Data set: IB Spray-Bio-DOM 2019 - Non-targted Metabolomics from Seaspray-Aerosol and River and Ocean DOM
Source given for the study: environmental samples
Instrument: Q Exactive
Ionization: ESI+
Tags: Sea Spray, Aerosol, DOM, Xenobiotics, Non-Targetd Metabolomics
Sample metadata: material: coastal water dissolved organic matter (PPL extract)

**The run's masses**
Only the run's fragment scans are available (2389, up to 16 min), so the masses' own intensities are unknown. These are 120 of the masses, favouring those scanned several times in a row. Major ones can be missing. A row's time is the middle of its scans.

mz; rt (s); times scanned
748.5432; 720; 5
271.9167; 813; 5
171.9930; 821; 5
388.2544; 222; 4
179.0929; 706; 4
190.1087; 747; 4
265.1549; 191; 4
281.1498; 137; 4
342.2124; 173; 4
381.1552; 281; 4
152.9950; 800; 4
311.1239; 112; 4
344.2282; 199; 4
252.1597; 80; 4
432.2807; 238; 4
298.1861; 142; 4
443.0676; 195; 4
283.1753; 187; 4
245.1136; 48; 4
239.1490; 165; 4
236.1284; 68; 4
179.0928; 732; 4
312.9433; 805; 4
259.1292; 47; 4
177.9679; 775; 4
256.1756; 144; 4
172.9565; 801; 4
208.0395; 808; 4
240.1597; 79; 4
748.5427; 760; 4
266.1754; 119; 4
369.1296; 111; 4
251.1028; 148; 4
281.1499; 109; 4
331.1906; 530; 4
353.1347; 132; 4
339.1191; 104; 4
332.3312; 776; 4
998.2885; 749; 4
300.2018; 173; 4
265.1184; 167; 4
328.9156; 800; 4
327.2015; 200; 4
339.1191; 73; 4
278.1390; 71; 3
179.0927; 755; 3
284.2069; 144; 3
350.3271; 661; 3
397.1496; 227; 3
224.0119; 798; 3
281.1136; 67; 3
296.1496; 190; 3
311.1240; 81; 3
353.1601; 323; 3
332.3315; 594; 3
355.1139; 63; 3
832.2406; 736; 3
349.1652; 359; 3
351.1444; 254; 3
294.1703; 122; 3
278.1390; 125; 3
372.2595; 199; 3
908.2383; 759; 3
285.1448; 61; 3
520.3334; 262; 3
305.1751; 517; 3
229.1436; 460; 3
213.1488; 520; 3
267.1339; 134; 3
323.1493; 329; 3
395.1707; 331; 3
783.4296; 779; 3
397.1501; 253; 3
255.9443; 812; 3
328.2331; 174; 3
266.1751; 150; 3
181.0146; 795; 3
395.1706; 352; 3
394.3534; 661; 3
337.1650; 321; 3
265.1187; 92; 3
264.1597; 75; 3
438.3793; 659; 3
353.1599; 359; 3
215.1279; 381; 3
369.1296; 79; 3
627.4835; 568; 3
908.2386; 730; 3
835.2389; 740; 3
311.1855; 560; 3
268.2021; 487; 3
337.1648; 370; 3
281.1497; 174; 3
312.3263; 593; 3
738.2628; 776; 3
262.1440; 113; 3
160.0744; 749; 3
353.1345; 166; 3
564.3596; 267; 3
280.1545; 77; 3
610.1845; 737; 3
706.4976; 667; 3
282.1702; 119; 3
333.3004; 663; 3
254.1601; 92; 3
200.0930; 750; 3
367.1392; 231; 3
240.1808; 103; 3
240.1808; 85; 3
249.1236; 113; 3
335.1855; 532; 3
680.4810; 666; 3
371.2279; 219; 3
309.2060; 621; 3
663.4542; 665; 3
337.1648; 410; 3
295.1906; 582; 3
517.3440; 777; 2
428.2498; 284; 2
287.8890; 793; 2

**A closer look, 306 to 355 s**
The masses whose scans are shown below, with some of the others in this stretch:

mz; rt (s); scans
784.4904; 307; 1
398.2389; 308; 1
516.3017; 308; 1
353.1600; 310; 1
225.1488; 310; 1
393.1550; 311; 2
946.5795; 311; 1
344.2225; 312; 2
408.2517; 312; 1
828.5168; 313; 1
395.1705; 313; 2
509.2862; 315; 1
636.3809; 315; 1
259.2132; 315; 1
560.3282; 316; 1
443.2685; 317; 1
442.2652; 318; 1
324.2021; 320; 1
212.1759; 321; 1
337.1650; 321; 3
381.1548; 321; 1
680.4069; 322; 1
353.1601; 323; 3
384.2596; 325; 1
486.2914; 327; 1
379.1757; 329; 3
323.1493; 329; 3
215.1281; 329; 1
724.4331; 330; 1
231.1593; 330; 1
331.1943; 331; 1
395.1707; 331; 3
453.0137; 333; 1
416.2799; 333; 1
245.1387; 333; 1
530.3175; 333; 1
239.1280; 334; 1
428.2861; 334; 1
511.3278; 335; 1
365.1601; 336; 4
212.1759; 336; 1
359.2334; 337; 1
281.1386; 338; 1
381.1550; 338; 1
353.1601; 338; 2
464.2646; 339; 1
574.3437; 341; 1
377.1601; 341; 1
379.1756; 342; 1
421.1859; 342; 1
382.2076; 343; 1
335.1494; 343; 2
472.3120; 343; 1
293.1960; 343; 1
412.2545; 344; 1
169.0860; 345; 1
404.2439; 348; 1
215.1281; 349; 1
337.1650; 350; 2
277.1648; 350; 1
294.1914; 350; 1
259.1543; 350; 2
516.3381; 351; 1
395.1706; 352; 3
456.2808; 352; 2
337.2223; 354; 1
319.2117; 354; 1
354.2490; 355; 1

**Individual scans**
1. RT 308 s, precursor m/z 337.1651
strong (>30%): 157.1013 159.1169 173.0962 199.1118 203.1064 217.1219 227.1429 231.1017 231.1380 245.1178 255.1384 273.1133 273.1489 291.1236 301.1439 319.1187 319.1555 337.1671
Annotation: Neutral losses: H2O to 319.1555, 2 H2O to 301.1439, C2H6O to 291.1236, CH2O2 + H2O to 273.1489. Fragments with one fitting formula: 159.1169 C12H15+, 157.1013 C12H13+.

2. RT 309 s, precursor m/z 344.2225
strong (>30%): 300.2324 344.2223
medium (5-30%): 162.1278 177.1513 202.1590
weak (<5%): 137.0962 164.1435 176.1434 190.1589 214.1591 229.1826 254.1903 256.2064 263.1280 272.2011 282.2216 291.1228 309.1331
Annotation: Ion C21H30NO3+, likely [M+H]+ of C21H29NO3; structure open. Class: Pyridines and derivatives.
Peak assignments:
  344.2223 = precursor
  300.2324 = C20H30NO+
  282.2216 = C20H28N+
  256.2064 = C18H26N+
  214.1591 = C15H20N+
  202.1590 = C14H20N+
  177.1513 = C12H19N+•
  176.1434 = C12H18N+
  164.1435 = C11H18N+
  162.1278 = C11H16N+
  137.0962 = C9H13O+

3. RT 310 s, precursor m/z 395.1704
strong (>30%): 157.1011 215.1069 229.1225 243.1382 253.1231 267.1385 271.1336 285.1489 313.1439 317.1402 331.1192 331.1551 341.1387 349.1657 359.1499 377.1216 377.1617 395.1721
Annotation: Ion C20H27O8+, likely [M+H]+ of C20H26O8; structure open. Class: Prenol lipids.
Peak assignments:
  395.1721 = precursor
  359.1499 = C20H23O6+
  349.1657 = C19H25O6+
  341.1387 = C20H21O5+
  331.1551 = C19H23O5+
  313.1439 = C19H21O4+
  285.1489 = C18H21O3+
  271.1336 = C17H19O3+
  267.1385 = C18H19O2+
  253.1231 = C17H17O2+
  243.1382 = C16H19O2+
  229.1225 = C15H17O2+
  215.1069 = C14H15O2+
  157.1011 = C12H13+

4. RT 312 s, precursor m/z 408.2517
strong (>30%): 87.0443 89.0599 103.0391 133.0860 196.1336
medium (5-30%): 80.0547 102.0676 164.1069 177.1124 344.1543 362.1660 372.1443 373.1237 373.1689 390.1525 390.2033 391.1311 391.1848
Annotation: Fragments with one fitting formula: 164.1069 C10H14NO+, 133.0860 C6H13O3+, 103.0391 C4H7O3+, 89.0599 C4H9O2+, 87.0443 C4H7O2+. Possible markers: 133.0860 (polyethylene glycol unit), 89.0599 (polyethylene glycol unit). Candidate ion formulas, none certain: C19H39NO6P+ 0.10.

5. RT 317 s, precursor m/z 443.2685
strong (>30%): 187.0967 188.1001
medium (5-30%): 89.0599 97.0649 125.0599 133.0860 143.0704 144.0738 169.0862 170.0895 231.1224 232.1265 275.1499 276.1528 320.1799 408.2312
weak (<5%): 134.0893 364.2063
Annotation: Ion formula C19H40NO10+; adduct and structure open. What was isolated is the M+1 isotope of that ion.

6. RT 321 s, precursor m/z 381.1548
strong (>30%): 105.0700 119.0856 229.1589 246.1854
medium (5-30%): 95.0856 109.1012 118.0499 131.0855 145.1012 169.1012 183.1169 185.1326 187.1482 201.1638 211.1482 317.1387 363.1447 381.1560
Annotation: Ion C19H25O8+, likely [M+H]+ of C19H24O8; structure open.
Peak assignments:
  381.1560 = precursor
  363.1447 = C19H23O7+
  317.1387 = C18H21O5+
  229.1589 = C16H21O+
  211.1482 = C16H19+
  201.1638 = C15H21+
  187.1482 = C14H19+
  185.1326 = C14H17+
  183.1169 = C14H15+
  169.1012 = C13H13+
  145.1012 = C11H13+
  131.0855 = C10H11+
  119.0856 = C9H11+
  109.1012 = C8H13+
  105.0700 = C8H9+
  95.0856 = C7H11+

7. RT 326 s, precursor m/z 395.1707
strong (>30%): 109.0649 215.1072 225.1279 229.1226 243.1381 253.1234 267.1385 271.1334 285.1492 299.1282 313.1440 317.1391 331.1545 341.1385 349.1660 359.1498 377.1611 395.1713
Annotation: Ion C20H27O8+, likely [M+H]+ of C20H26O8; structure open. Class: Prenol lipids.
Peak assignments:
  395.1713 = precursor
  377.1611 = C20H25O7+
  359.1498 = C20H23O6+
  349.1660 = C19H25O6+
  341.1385 = C20H21O5+
  331.1545 = C19H23O5+
  317.1391 = C18H21O5+
  313.1440 = C19H21O4+
  299.1282 = C18H19O4+
  285.1492 = C18H21O3+
  271.1334 = C17H19O3+
  267.1385 = C18H19O2+
  253.1234 = C17H17O2+
  243.1381 = C16H19O2+
  229.1226 = C15H17O2+
  225.1279 = C16H17O+
  215.1072 = C14H15O2+
  109.0649 = C7H9O+

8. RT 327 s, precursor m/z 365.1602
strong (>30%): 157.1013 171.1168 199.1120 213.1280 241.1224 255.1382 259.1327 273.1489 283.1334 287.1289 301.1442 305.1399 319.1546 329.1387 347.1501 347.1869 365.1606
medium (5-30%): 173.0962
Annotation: Ion C19H25O7+, likely [M+H]+ of C19H24O7; structure open.
Peak assignments:
  365.1606 = precursor
  347.1501 = C19H23O6+
  329.1387 = C19H21O5+
  319.1546 = C18H23O5+
  301.1442 = C18H21O4+
  287.1289 = C17H19O4+
  283.1334 = C18H19O3+
  273.1489 = C17H21O3+
  259.1327 = C16H19O3+
  255.1382 = C17H19O2+
  241.1224 = C16H17O2+
  213.1280 = C15H17O+
  199.1120 = C14H15O+
  173.0962 = C12H13O+
  171.1168 = C13H15+
  157.1013 = C12H13+

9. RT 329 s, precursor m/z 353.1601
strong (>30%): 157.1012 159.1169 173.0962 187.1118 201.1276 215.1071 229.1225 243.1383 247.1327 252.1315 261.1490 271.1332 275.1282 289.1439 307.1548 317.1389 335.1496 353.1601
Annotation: Ion C18H25O7+, likely [M+H]+ of C18H24O7; structure open.
Peak assignments:
  353.1601 = precursor
  335.1496 = C18H23O6+
  317.1389 = C18H21O5+
  307.1548 = C17H23O5+
  289.1439 = C17H21O4+
  275.1282 = C16H19O4+
  271.1332 = C17H19O3+
  261.1490 = C16H21O3+
  247.1327 = C15H19O3+
  243.1383 = C16H19O2+
  229.1225 = C15H17O2+
  215.1071 = C14H15O2+
  201.1276 = C14H17O+
  187.1118 = C13H15O+
  173.0962 = C12H13O+
  159.1169 = C12H15+
  157.1012 = C12H13+

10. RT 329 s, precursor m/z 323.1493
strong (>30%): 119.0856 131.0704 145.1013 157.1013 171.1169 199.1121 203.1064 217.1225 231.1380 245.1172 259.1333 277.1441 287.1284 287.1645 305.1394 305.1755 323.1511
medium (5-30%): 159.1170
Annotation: Ion C17H23O6+, likely [M+H]+ of C17H22O6; structure open.
Peak assignments:
  323.1511 = precursor
  305.1394 = C17H21O5+
  287.1284 = C17H19O4+
  277.1441 = C16H21O4+
  259.1333 = C16H19O3+
  245.1172 = C15H17O3+
  231.1380 = C15H19O2+
  217.1225 = C14H17O2+
  203.1064 = C13H15O2+
  199.1121 = C14H15O+
  171.1169 = C13H15+
  159.1170 = C12H15+
  157.1013 = C12H13+
  145.1013 = C11H13+
  131.0704 = C6H11O3+
  119.0856 = C9H11+

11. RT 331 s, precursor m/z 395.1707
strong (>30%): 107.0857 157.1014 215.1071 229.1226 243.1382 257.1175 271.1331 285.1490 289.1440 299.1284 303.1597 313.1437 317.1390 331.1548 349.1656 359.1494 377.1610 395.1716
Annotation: Ion C20H27O8+, likely [M+H]+ of C20H26O8; structure open. Class: Prenol lipids.
Peak assignments:
  395.1716 = precursor
  377.1610 = C20H25O7+
  359.1494 = C20H23O6+
  349.1656 = C19H25O6+
  331.1548 = C19H23O5+
  317.1390 = C18H21O5+
  313.1437 = C19H21O4+
  303.1597 = C18H23O4+
  299.1284 = C18H19O4+
  289.1440 = C17H21O4+
  285.1490 = C18H21O3+
  271.1331 = C17H19O3+
  257.1175 = C16H17O3+
  243.1382 = C16H19O2+
  229.1226 = C15H17O2+
  215.1071 = C14H15O2+
  157.1014 = C12H13+
  107.0857 = C8H11+

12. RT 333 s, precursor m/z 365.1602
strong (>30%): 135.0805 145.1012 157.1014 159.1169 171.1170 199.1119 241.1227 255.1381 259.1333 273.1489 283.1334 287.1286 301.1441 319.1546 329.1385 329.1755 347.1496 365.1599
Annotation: Ion C19H25O7+, likely [M+H]+ of C19H24O7; structure open.
Peak assignments:
  365.1599 = precursor
  347.1496 = C19H23O6+
  329.1385 = C19H21O5+
  319.1546 = C18H23O5+
  301.1441 = C18H21O4+
  287.1286 = C17H19O4+
  283.1334 = C18H19O3+
  273.1489 = C17H21O3+
  259.1333 = C16H19O3+
  255.1381 = C17H19O2+
  241.1227 = C16H17O2+
  199.1119 = C14H15O+
  171.1170 = C13H15+
  159.1169 = C12H15+
  157.1014 = C12H13+
  145.1012 = C11H13+
  135.0805 = C9H11O+

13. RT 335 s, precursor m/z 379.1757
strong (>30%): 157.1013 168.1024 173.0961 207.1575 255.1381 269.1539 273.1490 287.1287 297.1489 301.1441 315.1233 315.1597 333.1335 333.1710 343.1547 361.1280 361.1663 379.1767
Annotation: Ion C20H27O7+, likely [M+H]+ of C20H26O7; structure open.
Peak assignments:
  379.1767 = precursor
  343.1547 = C20H23O5+
  333.1710 = C19H25O5+
  333.1335 = C18H21O6+
  315.1597 = C19H23O4+
  315.1233 = C18H19O5+
  301.1441 = C18H21O4+
  297.1489 = C19H21O3+
  287.1287 = C17H19O4+
  273.1490 = C17H21O3+
  269.1539 = C18H21O2+
  255.1381 = C17H19O2+
  173.0961 = C12H13O+
  157.1013 = C12H13+

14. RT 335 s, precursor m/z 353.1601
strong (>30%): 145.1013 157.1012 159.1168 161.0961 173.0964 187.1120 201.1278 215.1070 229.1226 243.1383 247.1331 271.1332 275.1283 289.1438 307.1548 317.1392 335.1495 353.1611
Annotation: Ion C18H25O7+, likely [M+H]+ of C18H24O7; structure open.
Peak assignments:
  353.1611 = precursor
  335.1495 = C18H23O6+
  317.1392 = C18H21O5+
  307.1548 = C17H23O5+
  289.1438 = C17H21O4+
  275.1283 = C16H19O4+
  271.1332 = C17H19O3+
  247.1331 = C15H19O3+
  243.1383 = C16H19O2+
  229.1226 = C15H17O2+
  215.1070 = C14H15O2+
  201.1278 = C14H17O+
  187.1120 = C13H15O+
  173.0964 = C12H13O+
  161.0961 = C11H13O+
  159.1168 = C12H15+
  157.1012 = C12H13+
  145.1013 = C11H13+

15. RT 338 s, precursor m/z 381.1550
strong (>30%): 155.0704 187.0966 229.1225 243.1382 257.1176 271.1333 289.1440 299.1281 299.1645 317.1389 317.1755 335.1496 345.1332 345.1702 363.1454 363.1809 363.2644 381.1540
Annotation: Ion C19H25O8+, likely [M+H]+ of C19H24O8; structure open.
Peak assignments:
  381.1540 = precursor
  363.1454 = C19H23O7+
  345.1332 = C19H21O6+
  335.1496 = C18H23O6+
  317.1389 = C18H21O5+
  299.1281 = C18H19O4+
  289.1440 = C17H21O4+
  271.1333 = C17H19O3+
  257.1176 = C16H17O3+
  243.1382 = C16H19O2+
  229.1225 = C15H17O2+
  187.0966 = C9H15O4+
  155.0704 = C8H11O3+

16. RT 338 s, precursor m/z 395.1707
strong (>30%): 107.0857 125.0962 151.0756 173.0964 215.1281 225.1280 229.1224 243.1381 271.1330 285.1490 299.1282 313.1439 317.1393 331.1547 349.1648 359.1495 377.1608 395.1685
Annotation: Ion C20H27O8+, likely [M+H]+ of C20H26O8; structure open.
Peak assignments:
  395.1685 = precursor
  377.1608 = C20H25O7+
  359.1495 = C20H23O6+
  349.1648 = C19H25O6+
  331.1547 = C19H23O5+
  317.1393 = C18H21O5+
  313.1439 = C19H21O4+
  299.1282 = C18H19O4+
  285.1490 = C18H21O3+
  271.1330 = C17H19O3+
  243.1381 = C16H19O2+
  229.1224 = C15H17O2+
  225.1280 = C16H17O+
  215.1281 = C11H19O4+
  173.0964 = C12H13O+
  151.0756 = C9H11O2+
  125.0962 = C8H13O+
  107.0857 = C8H11+

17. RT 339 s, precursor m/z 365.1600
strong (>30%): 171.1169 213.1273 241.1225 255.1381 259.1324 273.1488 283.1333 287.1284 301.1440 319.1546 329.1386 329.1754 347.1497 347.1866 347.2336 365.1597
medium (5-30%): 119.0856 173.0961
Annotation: Ion formula C19H25O7+; adduct and structure open.
Peak assignments:
  365.1597 = precursor
  347.1497 = C19H23O6+
  329.1386 = C19H21O5+
  319.1546 = C18H23O5+
  301.1440 = C18H21O4+
  287.1284 = C17H19O4+
  283.1333 = C18H19O3+
  273.1488 = C17H21O3+
  259.1324 = C16H19O3+
  255.1381 = C17H19O2+
  241.1225 = C16H17O2+
  213.1273 = C15H17O+
  173.0961 = C12H13O+
  171.1169 = C13H15+
  119.0856 = C9H11+

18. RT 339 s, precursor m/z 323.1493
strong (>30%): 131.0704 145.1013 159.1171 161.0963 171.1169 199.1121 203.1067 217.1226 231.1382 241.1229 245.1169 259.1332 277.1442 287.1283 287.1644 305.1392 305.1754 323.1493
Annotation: Ion C17H23O6+, likely [M+H]+ of C17H22O6; structure open.
Peak assignments:
  323.1493 = precursor
  305.1392 = C17H21O5+
  287.1283 = C17H19O4+
  277.1442 = C16H21O4+
  259.1332 = C16H19O3+
  245.1169 = C15H17O3+
  241.1229 = C16H17O2+
  231.1382 = C15H19O2+
  217.1226 = C14H17O2+
  203.1067 = C13H15O2+
  199.1121 = C14H15O+
  171.1169 = C13H15+
  161.0963 = C11H13O+
  159.1171 = C12H15+
  145.1013 = C11H13+
  131.0704 = C6H11O3+

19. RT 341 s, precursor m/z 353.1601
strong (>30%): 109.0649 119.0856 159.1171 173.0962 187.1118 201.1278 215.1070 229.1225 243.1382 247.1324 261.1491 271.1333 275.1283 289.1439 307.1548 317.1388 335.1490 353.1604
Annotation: Ion C18H25O7+, likely [M+H]+ of C18H24O7; structure open.
Peak assignments:
  353.1604 = precursor
  335.1490 = C18H23O6+
  317.1388 = C18H21O5+
  307.1548 = C17H23O5+
  289.1439 = C17H21O4+
  275.1283 = C16H19O4+
  271.1333 = C17H19O3+
  261.1491 = C16H21O3+
  247.1324 = C15H19O3+
  243.1382 = C16H19O2+
  229.1225 = C15H17O2+
  215.1070 = C14H15O2+
  201.1278 = C14H17O+
  187.1118 = C13H15O+
  173.0962 = C12H13O+
  159.1171 = C12H15+
  119.0856 = C9H11+
  109.0649 = C7H9O+

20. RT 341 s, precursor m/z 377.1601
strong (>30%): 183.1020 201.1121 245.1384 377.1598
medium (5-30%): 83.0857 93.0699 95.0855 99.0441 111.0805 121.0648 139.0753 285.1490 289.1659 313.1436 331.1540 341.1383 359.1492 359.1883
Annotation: Ion formula C20H25O7+; adduct and structure open.
Peak assignments:
  377.1598 = precursor
  359.1492 = C20H23O6+
  341.1383 = C20H21O5+
  331.1540 = C19H23O5+
  313.1436 = C19H21O4+
  285.1490 = C18H21O3+
  245.1384 = C12H21O5+
  201.1121 = C10H17O4+
  183.1020 = C10H15O3+
  139.0753 = C8H11O2+
  121.0648 = C8H9O+
  111.0805 = C7H11O+
  99.0441 = C5H7O2+
  95.0855 = C7H11+
  93.0699 = C7H9+
  83.0857 = C6H11+

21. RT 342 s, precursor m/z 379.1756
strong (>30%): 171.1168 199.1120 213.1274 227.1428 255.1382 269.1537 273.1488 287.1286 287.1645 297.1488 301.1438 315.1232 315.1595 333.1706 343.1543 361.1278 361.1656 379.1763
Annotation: Ion C20H27O7+, likely [M+H]+ of C20H26O7; structure open.
Peak assignments:
  379.1763 = precursor
  361.1656 = C20H25O6+
  343.1543 = C20H23O5+
  333.1706 = C19H25O5+
  315.1595 = C19H23O4+
  315.1232 = C18H19O5+
  301.1438 = C18H21O4+
  297.1488 = C19H21O3+
  287.1645 = C18H23O3+
  287.1286 = C17H19O4+
  273.1488 = C17H21O3+
  269.1537 = C18H21O2+
  255.1382 = C17H19O2+
  227.1428 = C16H19O+
  213.1274 = C15H17O+
  199.1120 = C14H15O+
  171.1168 = C13H15+

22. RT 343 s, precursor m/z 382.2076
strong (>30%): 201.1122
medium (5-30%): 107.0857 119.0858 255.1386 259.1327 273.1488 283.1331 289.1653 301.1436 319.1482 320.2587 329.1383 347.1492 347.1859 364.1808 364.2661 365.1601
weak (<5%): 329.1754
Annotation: Tentative composition C16H32NO9+.
Peak assignments:
  289.1653 = C14H25O6+
  201.1122 = C10H17O4+
  119.0858 = C9H11+
  107.0857 = C8H11+

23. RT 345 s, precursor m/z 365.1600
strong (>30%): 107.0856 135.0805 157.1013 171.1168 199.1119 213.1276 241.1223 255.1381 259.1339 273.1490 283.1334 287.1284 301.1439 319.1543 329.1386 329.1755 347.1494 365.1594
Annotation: Ion formula C19H25O7+; adduct and structure open.
Peak assignments:
  365.1594 = precursor
  347.1494 = C19H23O6+
  329.1386 = C19H21O5+
  319.1543 = C18H23O5+
  301.1439 = C18H21O4+
  287.1284 = C17H19O4+
  283.1334 = C18H19O3+
  273.1490 = C17H21O3+
  259.1339 = C16H19O3+
  255.1381 = C17H19O2+
  241.1223 = C16H17O2+
  213.1276 = C15H17O+
  199.1119 = C14H15O+
  171.1168 = C13H15+
  157.1013 = C12H13+
  135.0805 = C9H11O+
  107.0856 = C8H11+

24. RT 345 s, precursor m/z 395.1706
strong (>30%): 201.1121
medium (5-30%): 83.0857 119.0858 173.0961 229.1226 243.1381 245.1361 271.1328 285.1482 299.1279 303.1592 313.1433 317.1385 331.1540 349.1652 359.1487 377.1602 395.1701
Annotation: Ion C20H27O8+, likely [M+H]+ of C20H26O8; structure open.
Peak assignments:
  395.1701 = precursor
  377.1602 = C20H25O7+
  359.1487 = C20H23O6+
  349.1652 = C19H25O6+
  331.1540 = C19H23O5+
  317.1385 = C18H21O5+
  313.1433 = C19H21O4+
  303.1592 = C18H23O4+
  299.1279 = C18H19O4+
  285.1482 = C18H21O3+
  271.1328 = C17H19O3+
  243.1381 = C16H19O2+
  229.1226 = C15H17O2+
  201.1121 = C10H17O4+
  173.0961 = C12H13O+
  119.0858 = C9H11+
  83.0857 = C6H11+

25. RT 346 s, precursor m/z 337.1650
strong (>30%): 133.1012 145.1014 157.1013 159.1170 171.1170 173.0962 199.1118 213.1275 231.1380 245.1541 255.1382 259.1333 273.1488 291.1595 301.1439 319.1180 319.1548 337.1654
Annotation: Ion C18H25O6+, likely [M+H]+ of C18H24O6; structure open.
Peak assignments:
  337.1654 = precursor
  319.1548 = C18H23O5+
  301.1439 = C18H21O4+
  291.1595 = C17H23O4+
  273.1488 = C17H21O3+
  259.1333 = C16H19O3+
  255.1382 = C17H19O2+
  245.1541 = C16H21O2+
  231.1380 = C15H19O2+
  213.1275 = C15H17O+
  199.1118 = C14H15O+
  173.0962 = C12H13O+
  171.1170 = C13H15+
  159.1170 = C12H15+
  157.1013 = C12H13+
  145.1014 = C11H13+
  133.1012 = C10H13+

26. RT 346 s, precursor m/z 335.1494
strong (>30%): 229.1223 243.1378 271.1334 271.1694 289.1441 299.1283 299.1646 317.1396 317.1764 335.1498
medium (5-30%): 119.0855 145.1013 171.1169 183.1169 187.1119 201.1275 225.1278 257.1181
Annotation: Comes out with scan 14, and the two masses fit one molecule, C18H24O7, as [M+H]+ there and [M+H-H2O]+ here. The ion is then C18H23O6+.
Peak assignments:
  335.1498 = precursor
  317.1396 = C18H21O5+
  299.1283 = C18H19O4+
  289.1441 = C17H21O4+
  271.1334 = C17H19O3+
  257.1181 = C16H17O3+
  243.1378 = C16H19O2+
  229.1223 = C15H17O2+
  225.1278 = C16H17O+
  201.1275 = C14H17O+
  187.1119 = C13H15O+
  183.1169 = C14H15+
  171.1169 = C13H15+
  145.1013 = C11H13+
  119.0855 = C9H11+

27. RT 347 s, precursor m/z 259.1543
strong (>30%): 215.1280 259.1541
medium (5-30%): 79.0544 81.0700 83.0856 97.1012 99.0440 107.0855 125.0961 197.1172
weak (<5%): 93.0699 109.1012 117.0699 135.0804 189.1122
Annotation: Ion formula C13H23O5+; adduct and structure open.
Peak assignments:
  259.1541 = precursor
  215.1280 = C11H19O4+
  197.1172 = C11H17O3+
  135.0804 = C9H11O+
  125.0961 = C8H13O+
  107.0855 = C8H11+
  99.0440 = C5H7O2+
  97.1012 = C7H13+
  93.0699 = C7H9+
  83.0856 = C6H11+
  81.0700 = C6H9+
  79.0544 = C6H7+

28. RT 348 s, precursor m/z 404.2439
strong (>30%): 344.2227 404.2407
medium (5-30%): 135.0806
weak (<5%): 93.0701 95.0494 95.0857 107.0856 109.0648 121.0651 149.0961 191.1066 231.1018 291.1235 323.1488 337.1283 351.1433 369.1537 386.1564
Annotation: Neutral losses: C2H4O2 to 344.2227. Candidate ion formulas, none certain: C23H34NO5+ 0.52. Assuming C23H34NO5+: fragments: 344.2227 C21H30NO3+, 135.0806 C9H11O+, 95.0857 C7H11+.

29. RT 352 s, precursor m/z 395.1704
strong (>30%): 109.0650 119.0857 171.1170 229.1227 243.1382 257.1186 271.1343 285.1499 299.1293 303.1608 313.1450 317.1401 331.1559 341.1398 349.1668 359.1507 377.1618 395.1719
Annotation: Ion C20H27O8+, likely [M+H]+ of C20H26O8; structure open.
Peak assignments:
  395.1719 = precursor
  341.1398 = C20H21O5+
  243.1382 = C16H19O2+
  229.1227 = C15H17O2+
  171.1170 = C13H15+
  119.0857 = C9H11+
  109.0650 = C7H9O+

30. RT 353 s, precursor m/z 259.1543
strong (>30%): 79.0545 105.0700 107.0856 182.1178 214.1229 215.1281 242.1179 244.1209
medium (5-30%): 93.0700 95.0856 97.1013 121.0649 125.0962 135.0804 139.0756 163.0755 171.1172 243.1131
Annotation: Neutral losses: C6H10O5 to 97.1013. Fragments with one fitting formula: 139.0756 C8H11O2+, 125.0962 C8H13O+, 107.0856 C8H11+, 97.1013 C7H13+, 95.0856 C7H11+, 93.0700 C7H9+, 79.0545 C6H7+.

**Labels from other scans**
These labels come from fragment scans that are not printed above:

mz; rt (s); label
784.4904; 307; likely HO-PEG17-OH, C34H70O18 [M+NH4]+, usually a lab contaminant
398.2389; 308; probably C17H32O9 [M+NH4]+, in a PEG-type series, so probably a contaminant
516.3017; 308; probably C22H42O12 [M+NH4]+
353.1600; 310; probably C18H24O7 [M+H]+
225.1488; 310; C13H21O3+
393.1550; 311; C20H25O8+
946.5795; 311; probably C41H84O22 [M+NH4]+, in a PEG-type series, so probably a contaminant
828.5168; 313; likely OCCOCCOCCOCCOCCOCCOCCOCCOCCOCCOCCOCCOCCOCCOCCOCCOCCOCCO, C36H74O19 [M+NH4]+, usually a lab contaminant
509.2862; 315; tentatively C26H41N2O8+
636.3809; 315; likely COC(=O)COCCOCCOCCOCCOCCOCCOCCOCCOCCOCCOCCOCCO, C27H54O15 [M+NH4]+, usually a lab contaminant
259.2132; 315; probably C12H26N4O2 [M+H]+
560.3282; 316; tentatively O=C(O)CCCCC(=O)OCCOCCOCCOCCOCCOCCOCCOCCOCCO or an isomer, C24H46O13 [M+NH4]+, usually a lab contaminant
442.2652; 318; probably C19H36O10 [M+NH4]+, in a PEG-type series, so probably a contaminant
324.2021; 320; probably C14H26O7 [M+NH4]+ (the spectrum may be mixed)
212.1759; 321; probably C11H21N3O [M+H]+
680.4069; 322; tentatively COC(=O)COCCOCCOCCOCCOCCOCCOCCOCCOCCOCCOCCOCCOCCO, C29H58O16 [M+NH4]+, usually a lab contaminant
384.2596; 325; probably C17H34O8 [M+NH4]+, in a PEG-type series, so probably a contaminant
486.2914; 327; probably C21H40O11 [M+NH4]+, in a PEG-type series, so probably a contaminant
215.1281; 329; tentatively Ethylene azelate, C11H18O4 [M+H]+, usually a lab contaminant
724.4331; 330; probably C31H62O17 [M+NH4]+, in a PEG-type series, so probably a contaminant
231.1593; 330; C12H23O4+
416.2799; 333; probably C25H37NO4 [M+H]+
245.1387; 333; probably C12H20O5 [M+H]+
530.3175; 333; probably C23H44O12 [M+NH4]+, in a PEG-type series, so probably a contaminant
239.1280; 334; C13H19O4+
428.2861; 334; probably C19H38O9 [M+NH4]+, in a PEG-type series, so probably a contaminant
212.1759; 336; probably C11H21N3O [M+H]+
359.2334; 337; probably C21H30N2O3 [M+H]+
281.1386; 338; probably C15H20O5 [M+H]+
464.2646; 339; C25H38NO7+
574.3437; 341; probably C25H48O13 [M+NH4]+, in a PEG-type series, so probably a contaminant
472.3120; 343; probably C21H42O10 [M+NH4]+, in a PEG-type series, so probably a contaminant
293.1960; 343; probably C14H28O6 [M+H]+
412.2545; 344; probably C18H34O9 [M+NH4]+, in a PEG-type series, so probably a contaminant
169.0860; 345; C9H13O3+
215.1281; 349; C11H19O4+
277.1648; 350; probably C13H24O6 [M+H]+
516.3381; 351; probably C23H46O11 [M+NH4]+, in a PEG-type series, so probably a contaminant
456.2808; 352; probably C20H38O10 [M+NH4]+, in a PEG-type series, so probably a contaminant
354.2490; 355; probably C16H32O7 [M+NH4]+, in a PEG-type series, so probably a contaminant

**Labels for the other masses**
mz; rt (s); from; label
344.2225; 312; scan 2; probably C21H29NO3 [M+H]+
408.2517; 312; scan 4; not assigned
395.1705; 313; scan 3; probably C20H26O8 [M+H]+
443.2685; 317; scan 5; perhaps an isotope peak of C19H40NO10+
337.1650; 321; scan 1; not assigned
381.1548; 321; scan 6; probably C19H24O8 [M+H]+
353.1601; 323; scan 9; probably C18H24O7 [M+H]+
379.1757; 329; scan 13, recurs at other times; probably C20H26O7 [M+H]+ (perhaps background, or a peak's tail)
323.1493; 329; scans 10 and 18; probably C17H22O6 [M+H]+
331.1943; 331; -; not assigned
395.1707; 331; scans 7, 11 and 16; probably C20H26O8 [M+H]+
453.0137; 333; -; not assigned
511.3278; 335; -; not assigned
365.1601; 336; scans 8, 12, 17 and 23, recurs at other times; probably C19H24O7 [M+H]+ (perhaps background, or a peak's tail)
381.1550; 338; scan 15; probably C19H24O8 [M+H]+
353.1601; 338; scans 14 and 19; probably C18H24O7 [M+H]+
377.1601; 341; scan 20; C20H25O7+
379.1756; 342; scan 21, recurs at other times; probably C20H26O7 [M+H]+ (perhaps background, or a peak's tail)
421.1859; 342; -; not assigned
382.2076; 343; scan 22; tentatively C16H32NO9+
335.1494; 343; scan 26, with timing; probably [M+H-H2O]+ of the molecule that gives 353.1601 (C18H24O7)
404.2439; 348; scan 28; not assigned
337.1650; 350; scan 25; probably C18H24O6 [M+H]+
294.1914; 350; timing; probably [M+NH4]+ of the molecule that gives 277.1648 (C13H24O6)
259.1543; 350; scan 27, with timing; probably [M+H-H2O]+ of the molecule that gives 277.1648 (C13H24O6)
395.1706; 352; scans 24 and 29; probably C20H26O8 [M+H]+
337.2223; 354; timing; probably [M+H]+ of the molecule that gives 354.2490 (C16H32O7), in a PEG-type series, so probably a contaminant
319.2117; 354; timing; probably [M+H-H2O]+ of the molecule that gives 354.2490 (C16H32O7), in a PEG-type series, so probably a contaminant

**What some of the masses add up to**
- At 338 s, 2 masses probably come from one molecule, C18H24O7: 353.1601 [M+H]+ and 335.1494 [M+H-H2O]+.
- At 350 s, 3 masses probably come from one molecule, C13H24O6: 277.1648 [M+H]+, 294.1914 [M+NH4]+ and 259.1543 [M+H-H2O]+.
- At 355 s, 3 masses probably come from one molecule, C16H32O7, in a PEG-type series, so probably a contaminant: 354.2490 [M+NH4]+, 337.2223 [M+H]+ and 319.2117 [M+H-H2O]+.